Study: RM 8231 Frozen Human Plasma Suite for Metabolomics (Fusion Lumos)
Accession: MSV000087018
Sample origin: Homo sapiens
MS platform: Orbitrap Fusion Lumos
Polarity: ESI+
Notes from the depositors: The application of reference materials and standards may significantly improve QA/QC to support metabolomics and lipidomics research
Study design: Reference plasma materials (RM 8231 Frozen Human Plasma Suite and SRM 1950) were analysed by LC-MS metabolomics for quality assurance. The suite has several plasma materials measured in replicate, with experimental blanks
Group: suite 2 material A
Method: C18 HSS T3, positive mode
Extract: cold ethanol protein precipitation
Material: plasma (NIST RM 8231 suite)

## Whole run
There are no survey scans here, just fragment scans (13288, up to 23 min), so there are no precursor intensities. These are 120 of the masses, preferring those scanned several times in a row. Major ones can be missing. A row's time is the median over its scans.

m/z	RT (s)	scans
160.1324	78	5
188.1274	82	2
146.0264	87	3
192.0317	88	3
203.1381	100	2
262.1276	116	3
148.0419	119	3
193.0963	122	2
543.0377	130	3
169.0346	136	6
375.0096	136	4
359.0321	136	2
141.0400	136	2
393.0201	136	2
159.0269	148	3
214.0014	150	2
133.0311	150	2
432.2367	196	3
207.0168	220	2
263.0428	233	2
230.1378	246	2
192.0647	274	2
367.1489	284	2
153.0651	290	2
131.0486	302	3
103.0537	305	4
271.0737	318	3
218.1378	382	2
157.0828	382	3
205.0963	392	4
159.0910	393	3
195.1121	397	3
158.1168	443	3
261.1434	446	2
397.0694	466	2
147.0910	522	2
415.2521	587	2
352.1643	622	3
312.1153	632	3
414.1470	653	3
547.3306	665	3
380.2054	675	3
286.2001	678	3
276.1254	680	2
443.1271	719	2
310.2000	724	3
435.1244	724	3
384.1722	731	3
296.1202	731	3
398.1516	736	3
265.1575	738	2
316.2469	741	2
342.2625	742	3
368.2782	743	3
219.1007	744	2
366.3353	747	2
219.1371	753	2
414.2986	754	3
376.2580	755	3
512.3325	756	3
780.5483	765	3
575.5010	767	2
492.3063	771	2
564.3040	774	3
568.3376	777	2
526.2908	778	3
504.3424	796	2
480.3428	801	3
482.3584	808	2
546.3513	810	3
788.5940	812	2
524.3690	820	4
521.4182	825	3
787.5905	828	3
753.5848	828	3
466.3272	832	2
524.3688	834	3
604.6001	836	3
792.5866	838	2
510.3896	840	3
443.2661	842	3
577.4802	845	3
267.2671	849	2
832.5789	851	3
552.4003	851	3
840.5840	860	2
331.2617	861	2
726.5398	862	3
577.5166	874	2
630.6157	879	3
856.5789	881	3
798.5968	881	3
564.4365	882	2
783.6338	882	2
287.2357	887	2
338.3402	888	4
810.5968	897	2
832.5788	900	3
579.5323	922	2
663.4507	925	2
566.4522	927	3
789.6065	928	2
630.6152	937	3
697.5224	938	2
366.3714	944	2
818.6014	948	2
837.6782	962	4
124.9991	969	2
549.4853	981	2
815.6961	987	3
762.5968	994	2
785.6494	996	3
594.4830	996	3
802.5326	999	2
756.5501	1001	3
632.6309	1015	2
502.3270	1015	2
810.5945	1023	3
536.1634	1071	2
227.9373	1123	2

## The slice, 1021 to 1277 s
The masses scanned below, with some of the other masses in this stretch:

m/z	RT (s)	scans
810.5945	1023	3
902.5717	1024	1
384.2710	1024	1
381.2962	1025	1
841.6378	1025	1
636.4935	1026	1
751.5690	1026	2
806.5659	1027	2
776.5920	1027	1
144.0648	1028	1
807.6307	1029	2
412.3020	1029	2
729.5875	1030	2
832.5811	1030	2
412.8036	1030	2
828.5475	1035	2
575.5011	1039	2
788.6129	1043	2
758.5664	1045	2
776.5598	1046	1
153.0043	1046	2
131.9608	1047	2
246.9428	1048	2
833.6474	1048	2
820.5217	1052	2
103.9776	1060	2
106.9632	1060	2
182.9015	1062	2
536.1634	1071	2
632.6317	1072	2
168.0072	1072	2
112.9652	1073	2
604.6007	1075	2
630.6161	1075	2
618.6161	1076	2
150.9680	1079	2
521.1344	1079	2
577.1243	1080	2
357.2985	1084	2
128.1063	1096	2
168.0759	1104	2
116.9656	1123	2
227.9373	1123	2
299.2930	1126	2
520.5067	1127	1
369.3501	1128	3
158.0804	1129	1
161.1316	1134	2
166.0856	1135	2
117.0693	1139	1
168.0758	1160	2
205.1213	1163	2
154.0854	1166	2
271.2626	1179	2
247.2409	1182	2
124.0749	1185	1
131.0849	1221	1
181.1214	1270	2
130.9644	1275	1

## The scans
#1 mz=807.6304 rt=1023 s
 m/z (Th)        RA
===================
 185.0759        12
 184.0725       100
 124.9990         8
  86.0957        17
Best ion formula, uncertain: C45H89N2NaO6P+.
Peak formulas, by exact mass:
86.0957 C5H12N+

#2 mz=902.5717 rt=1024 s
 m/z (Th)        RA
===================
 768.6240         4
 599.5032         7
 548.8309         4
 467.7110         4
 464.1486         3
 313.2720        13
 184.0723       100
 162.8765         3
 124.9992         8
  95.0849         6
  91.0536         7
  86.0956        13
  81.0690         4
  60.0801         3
Low-mass fragments fit 95.0849 C7H11+, 91.0536 C7H7+, 86.0956 C5H12N+. No formula scored well. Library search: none.

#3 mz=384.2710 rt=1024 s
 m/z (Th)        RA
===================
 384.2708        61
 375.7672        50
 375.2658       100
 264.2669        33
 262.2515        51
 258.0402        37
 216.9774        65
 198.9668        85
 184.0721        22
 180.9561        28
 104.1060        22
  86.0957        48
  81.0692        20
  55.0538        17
Low-mass fragments fit 104.1060 C5H14NO+, 86.0957 C5H12N+, 81.0692 C6H9+, 55.0538 C4H7+. Possible markers: 104.1060 (choline). No formula scored well. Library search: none.

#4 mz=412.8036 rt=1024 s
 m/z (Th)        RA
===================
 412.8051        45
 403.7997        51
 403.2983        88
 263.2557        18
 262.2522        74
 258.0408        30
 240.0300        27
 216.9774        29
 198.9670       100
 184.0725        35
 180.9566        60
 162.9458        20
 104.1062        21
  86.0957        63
Low-mass fragments fit 104.1062 C5H14NO+, 86.0957 C5H12N+. Possible markers: 104.1062 (choline). No formula scored well. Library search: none.

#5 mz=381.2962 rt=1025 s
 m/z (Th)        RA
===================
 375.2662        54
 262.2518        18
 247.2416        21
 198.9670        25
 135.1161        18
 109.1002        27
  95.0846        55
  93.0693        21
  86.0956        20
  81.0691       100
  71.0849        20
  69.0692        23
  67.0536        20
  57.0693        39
Low-mass fragments fit 135.1161 C10H15+, 109.1002 C8H13+, 95.0846 C7H11+, 93.0693 C7H9+, 86.0956 C5H12N+, 81.0691 C6H9+, 71.0849 C5H11+, 69.0692 C5H9+, 67.0536 C5H7+, 57.0693 C4H9+. No formula scored well. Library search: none.

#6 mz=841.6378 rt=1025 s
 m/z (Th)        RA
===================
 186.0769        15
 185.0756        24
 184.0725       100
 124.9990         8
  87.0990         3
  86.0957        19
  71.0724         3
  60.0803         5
Low-mass fragments fit 86.0957 C5H12N+, 60.0803 C3H10N+. No formula scored well. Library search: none.

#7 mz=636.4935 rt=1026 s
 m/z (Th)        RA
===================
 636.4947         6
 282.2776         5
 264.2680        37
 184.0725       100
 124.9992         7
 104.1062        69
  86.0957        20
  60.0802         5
Tentatively the lipid LPC 26:0 (C34H70NO7P, [M+H]+).
Peak formulas, by exact mass:
60.0802 C3H10N+
86.0957 C5H12N+
104.1062 C5H14NO+
124.9992 C2H6O4P+
184.0725 C5H15NO4P+
282.2776 C18H36NO+
636.4947 precursor

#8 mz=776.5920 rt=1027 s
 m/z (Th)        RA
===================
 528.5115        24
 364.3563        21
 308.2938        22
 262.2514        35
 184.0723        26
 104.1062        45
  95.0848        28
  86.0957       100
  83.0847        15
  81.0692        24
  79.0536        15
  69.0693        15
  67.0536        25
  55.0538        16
Best ion formula, uncertain: C46H83NO6P+. This ion alone may not settle the call.
Peak formulas, by exact mass:
55.0538 C4H7+
67.0536 C5H7+
69.0693 C5H9+
79.0536 C6H7+
81.0692 C6H9+
83.0847 C6H11+
86.0957 C5H12N+
95.0848 C7H11+
104.1062 C5H14NO+
184.0723 C5H15NO4P+
262.2514 C18H32N+
528.5115 C36H66NO+

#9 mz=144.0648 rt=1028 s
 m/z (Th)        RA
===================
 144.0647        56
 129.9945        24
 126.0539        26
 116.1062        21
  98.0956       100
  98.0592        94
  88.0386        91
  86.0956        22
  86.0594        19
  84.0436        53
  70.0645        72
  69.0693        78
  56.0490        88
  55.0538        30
Precursor loses H2O to 126.0539, CH2O2 to 98.0592, C2H4O2 to 84.0436, C2H2O3 to 70.0645. Low-mass fragments fit 126.0539 C6H8NO2+, 98.0592 C5H8NO+, 88.0386 C3H6NO2+, 86.0594 C4H8NO+, 84.0436 C4H6NO+, 70.0645 C4H8N+, 69.0693 C5H9+, 56.0490 C3H6N+, 55.0538 C4H7+. Possible markers: 84.0436 (glutamate or glutamine fragment), 70.0645 (proline immonium). No formula scored well. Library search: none.

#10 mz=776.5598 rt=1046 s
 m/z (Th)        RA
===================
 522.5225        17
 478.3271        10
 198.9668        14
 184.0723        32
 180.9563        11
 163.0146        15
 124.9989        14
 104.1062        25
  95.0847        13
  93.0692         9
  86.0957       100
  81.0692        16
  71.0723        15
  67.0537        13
Low-mass fragments fit 104.1062 C5H14NO+, 95.0847 C7H11+, 93.0692 C7H9+, 86.0957 C5H12N+, 81.0692 C6H9+, 67.0537 C5H7+. Possible markers: 104.1062 (choline). No formula scored well. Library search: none.

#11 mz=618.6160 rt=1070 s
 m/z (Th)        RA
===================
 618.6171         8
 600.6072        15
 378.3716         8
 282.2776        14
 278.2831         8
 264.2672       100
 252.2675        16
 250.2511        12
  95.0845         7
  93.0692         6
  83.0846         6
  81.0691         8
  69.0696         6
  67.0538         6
The fragments point to ceramide: Cer 18:1;O2/23:0, C41H81NO3, [M+H-H2O]+.
Peak formulas, by exact mass:
67.0538 C5H7+
69.0696 C5H9+
81.0691 C6H9+
83.0846 C6H11+
93.0692 C7H9+
95.0845 C7H11+
250.2511 C17H32N+
252.2675 C17H34N+
264.2672 C18H34N+
278.2831 C19H36N+
282.2776 C18H36NO+
378.3716 C25H48NO+
618.6171 precursor

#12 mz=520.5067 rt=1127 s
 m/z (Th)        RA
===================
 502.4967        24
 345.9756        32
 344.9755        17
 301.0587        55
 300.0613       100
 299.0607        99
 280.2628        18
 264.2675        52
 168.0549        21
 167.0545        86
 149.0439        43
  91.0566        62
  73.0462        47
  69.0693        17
Level 3: Cer 18:1;O2/16:0 | C34H67NO3 | [M+H-H2O]+.
Peak formulas, by exact mass:
69.0693 C5H9+
264.2675 C18H34N+

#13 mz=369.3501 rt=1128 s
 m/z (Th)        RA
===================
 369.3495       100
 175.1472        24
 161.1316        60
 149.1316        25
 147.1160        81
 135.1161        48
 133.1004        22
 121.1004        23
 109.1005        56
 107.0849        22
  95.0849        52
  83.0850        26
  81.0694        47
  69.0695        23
The ion is C27H45+. Likely class: Steroids and steroid derivatives.
Peak formulas, by exact mass:
69.0695 C5H9+
81.0694 C6H9+
83.0850 C6H11+
95.0849 C7H11+
107.0849 C8H11+
109.1005 C8H13+
121.1004 C9H13+
133.1004 C10H13+
135.1161 C10H15+
147.1160 C11H15+
149.1316 C11H17+
161.1316 C12H17+
175.1472 C13H19+ (C14H26 lost)
369.3495 precursor

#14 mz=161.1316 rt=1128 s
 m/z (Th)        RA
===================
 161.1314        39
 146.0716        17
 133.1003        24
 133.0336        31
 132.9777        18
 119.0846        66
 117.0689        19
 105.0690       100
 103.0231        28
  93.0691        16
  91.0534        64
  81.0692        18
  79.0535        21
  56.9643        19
The ion is C12H17+.
Peak formulas, by exact mass:
79.0535 C6H7+ (C6H10 lost)
81.0692 C6H9+ (C6H8 lost)
91.0534 C7H7+ (C5H10 lost)
93.0691 C7H9+ (C5H8 lost)
105.0690 C8H9+ (C4H8 lost)
117.0689 C9H9+ (C3H8 lost)
119.0846 C9H11+ (C3H6 lost)
133.1003 C10H13+ (C2H4 lost)
161.1314 precursor

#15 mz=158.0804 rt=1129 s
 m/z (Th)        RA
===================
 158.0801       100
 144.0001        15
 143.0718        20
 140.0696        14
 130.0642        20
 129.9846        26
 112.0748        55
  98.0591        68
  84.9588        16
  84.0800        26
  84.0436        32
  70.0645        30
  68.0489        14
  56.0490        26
The ion is C7H12NO3+.
Peak formulas, by exact mass:
56.0490 C3H6N+ (C4H6O3 lost)
68.0489 C4H6N+ (C3H6O3 lost)
70.0645 C4H8N+ (C3H4O3 lost)
84.0436 C4H6NO+ (C3H6O2 lost)
84.0800 C5H10N+ (C2H2O3 lost)
98.0591 C5H8NO+ (C2H4O2 lost)
112.0748 C6H10NO+ (CH2O2 lost)
140.0696 C7H10NO2+ (H2O lost)
158.0801 precursor

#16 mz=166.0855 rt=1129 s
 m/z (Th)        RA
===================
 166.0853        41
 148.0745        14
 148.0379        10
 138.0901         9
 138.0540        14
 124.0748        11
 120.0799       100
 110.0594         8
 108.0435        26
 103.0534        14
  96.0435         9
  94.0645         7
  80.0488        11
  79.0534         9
Likely formula C9H11NO2 ([M+H]+, ion C9H12NO2+).
Peak formulas, by exact mass:
79.0534 C6H7+ (C3H5NO2 lost)
80.0488 C5H6N+ (C4H6O2 lost)
94.0645 C6H8N+ (C3H4O2 lost)
96.0435 C5H6NO+ (C4H6O lost)
103.0534 C8H7+ (CH5NO2 lost)
108.0435 C6H6NO+ (C3H6O lost)
110.0594 C6H8NO+ (C3H4O lost)
120.0799 C8H10N+ (CH2O2 lost)
124.0748 C7H10NO+ (C2H2O lost)
138.0540 C7H8NO2+ (C2H4 lost)
138.0901 C8H12NO+ (CO lost)
148.0745 C9H10NO+ (H2O lost)
166.0853 precursor
Possible structures for C9H11NO2 [M+H]+ (probability):
Phenylalanine, NC(Cc1ccccc1)C(=O)O: 0.27
CN1C2=C3C(O)CC(C=C2)OC31 (in silico): 0.03
not listed: 0.70

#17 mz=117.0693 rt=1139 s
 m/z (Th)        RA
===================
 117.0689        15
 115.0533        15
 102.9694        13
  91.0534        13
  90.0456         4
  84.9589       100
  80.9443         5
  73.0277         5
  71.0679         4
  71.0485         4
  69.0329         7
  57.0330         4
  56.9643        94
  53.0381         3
The ion is C9H9+. May be an in-source fragment. Some main peaks are unassigned, so the spectrum may be mixed.

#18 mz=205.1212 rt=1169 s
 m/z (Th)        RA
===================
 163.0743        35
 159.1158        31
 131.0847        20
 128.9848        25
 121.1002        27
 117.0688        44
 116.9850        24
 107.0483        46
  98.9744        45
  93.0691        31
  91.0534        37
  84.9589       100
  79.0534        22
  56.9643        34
The ion is C13H17O2+.
Peak formulas, by exact mass:
79.0534 C6H7+ (C7H10O2 lost)
91.0534 C7H7+ (C6H10O2 lost)
93.0691 C7H9+ (C6H8O2 lost)
107.0483 C7H7O+ (C6H10O lost)
117.0688 C9H9+ (C4H8O2 lost)
121.1002 C9H13+ (C4H4O2 lost)
131.0847 C10H11+ (C3H6O2 lost)
159.1158 C12H15+ (CH2O2 lost)
163.0743 C10H11O2+ (C3H6 lost)

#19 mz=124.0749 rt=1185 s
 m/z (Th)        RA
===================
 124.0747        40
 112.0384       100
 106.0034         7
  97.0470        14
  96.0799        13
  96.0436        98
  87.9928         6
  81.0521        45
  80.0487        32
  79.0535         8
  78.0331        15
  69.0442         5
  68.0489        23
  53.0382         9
Likely formula C7H9NO ([M+H]+, ion C7H10NO+).
Peak formulas, by exact mass:
53.0382 C4H5+ (C3H5NO lost)
68.0489 C4H6N+ (C3H4O lost)
78.0331 C5H4N+ (C2H6O lost)
79.0535 C6H7+ (CH3NO lost)
80.0487 C5H6N+ (C2H4O lost)
96.0436 C5H6NO+ (C2H4 lost)
96.0799 C6H10N+ (CO lost)
124.0747 precursor

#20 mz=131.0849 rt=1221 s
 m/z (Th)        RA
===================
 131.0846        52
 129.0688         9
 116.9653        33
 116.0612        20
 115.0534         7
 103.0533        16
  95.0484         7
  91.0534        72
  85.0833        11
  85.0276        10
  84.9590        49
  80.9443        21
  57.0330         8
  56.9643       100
The ion is C10H11+. May be an in-source fragment.

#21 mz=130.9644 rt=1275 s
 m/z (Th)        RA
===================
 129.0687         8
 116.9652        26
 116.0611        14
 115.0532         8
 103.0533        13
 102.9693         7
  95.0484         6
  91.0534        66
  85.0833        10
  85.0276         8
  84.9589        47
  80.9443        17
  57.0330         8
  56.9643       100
Precursor loses CH2O2 to 84.9589, C2H2O3 to 56.9643. No formula scored well. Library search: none.

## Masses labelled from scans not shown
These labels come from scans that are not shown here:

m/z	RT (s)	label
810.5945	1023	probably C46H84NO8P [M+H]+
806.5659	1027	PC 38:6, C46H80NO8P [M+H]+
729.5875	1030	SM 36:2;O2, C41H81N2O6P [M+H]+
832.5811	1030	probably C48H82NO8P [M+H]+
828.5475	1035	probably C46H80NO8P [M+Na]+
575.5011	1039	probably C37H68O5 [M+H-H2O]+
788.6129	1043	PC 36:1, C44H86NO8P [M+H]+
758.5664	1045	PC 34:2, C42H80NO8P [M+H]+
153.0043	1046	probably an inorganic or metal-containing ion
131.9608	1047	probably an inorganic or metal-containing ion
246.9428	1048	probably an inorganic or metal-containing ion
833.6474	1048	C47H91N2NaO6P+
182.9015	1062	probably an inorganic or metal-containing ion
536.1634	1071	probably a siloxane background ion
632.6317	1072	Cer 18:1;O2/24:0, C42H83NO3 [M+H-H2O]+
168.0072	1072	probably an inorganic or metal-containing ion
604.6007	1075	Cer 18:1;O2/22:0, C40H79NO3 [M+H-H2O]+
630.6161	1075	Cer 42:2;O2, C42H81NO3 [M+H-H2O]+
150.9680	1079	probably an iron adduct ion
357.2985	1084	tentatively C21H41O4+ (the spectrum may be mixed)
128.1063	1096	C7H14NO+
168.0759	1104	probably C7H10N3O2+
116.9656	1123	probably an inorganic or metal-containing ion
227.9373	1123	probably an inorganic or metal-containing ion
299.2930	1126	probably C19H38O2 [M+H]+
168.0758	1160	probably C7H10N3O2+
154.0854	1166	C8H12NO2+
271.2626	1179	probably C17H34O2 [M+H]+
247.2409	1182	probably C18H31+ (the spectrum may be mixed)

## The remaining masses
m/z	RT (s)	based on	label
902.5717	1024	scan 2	not assigned
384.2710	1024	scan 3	not assigned
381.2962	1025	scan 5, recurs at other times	not assigned (perhaps background, or a peak's tail)
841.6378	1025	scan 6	not assigned
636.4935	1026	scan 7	tentatively LPC 26:0, C34H70NO7P [M+H]+
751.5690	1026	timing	probably [M+Na]+ of the molecule that gives 729.5875 (SM 36:2;O2)
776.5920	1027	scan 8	tentatively C46H83NO6P+
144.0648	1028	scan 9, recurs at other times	not assigned (perhaps background, or a peak's tail)
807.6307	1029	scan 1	tentatively C45H89N2NaO6P+
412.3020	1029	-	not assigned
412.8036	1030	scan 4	not assigned
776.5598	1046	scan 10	not assigned
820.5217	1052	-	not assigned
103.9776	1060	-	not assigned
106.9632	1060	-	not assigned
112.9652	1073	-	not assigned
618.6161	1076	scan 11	Cer 18:1;O2/23:0, C41H81NO3 [M+H-H2O]+
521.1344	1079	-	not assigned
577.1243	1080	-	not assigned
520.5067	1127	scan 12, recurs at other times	Cer 18:1;O2/16:0, C34H67NO3 [M+H-H2O]+ (perhaps background, or a peak's tail)
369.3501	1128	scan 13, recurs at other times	C27H45+ (perhaps background, or a peak's tail)
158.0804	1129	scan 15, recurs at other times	C7H12NO3+ (perhaps background, or a peak's tail)
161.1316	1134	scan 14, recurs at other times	C12H17+ (perhaps background, or a peak's tail)
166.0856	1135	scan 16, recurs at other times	probably C9H11NO2 [M+H]+ (perhaps background, or a peak's tail)
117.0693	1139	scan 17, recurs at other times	probably C9H9+ (the spectrum may be mixed) (perhaps background, or a peak's tail)
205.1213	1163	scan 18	C13H17O2+
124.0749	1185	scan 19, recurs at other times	probably C7H9NO [M+H]+ (perhaps background, or a peak's tail)
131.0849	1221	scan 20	probably C10H11+
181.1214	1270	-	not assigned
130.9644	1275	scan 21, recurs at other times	not assigned (perhaps background, or a peak's tail)

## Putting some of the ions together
- At 1030 s, 2 masses probably come from one molecule, SM 36:2;O2 (C41H81N2O6P): 729.5875 [M+H]+ and 751.5690 [M+Na]+.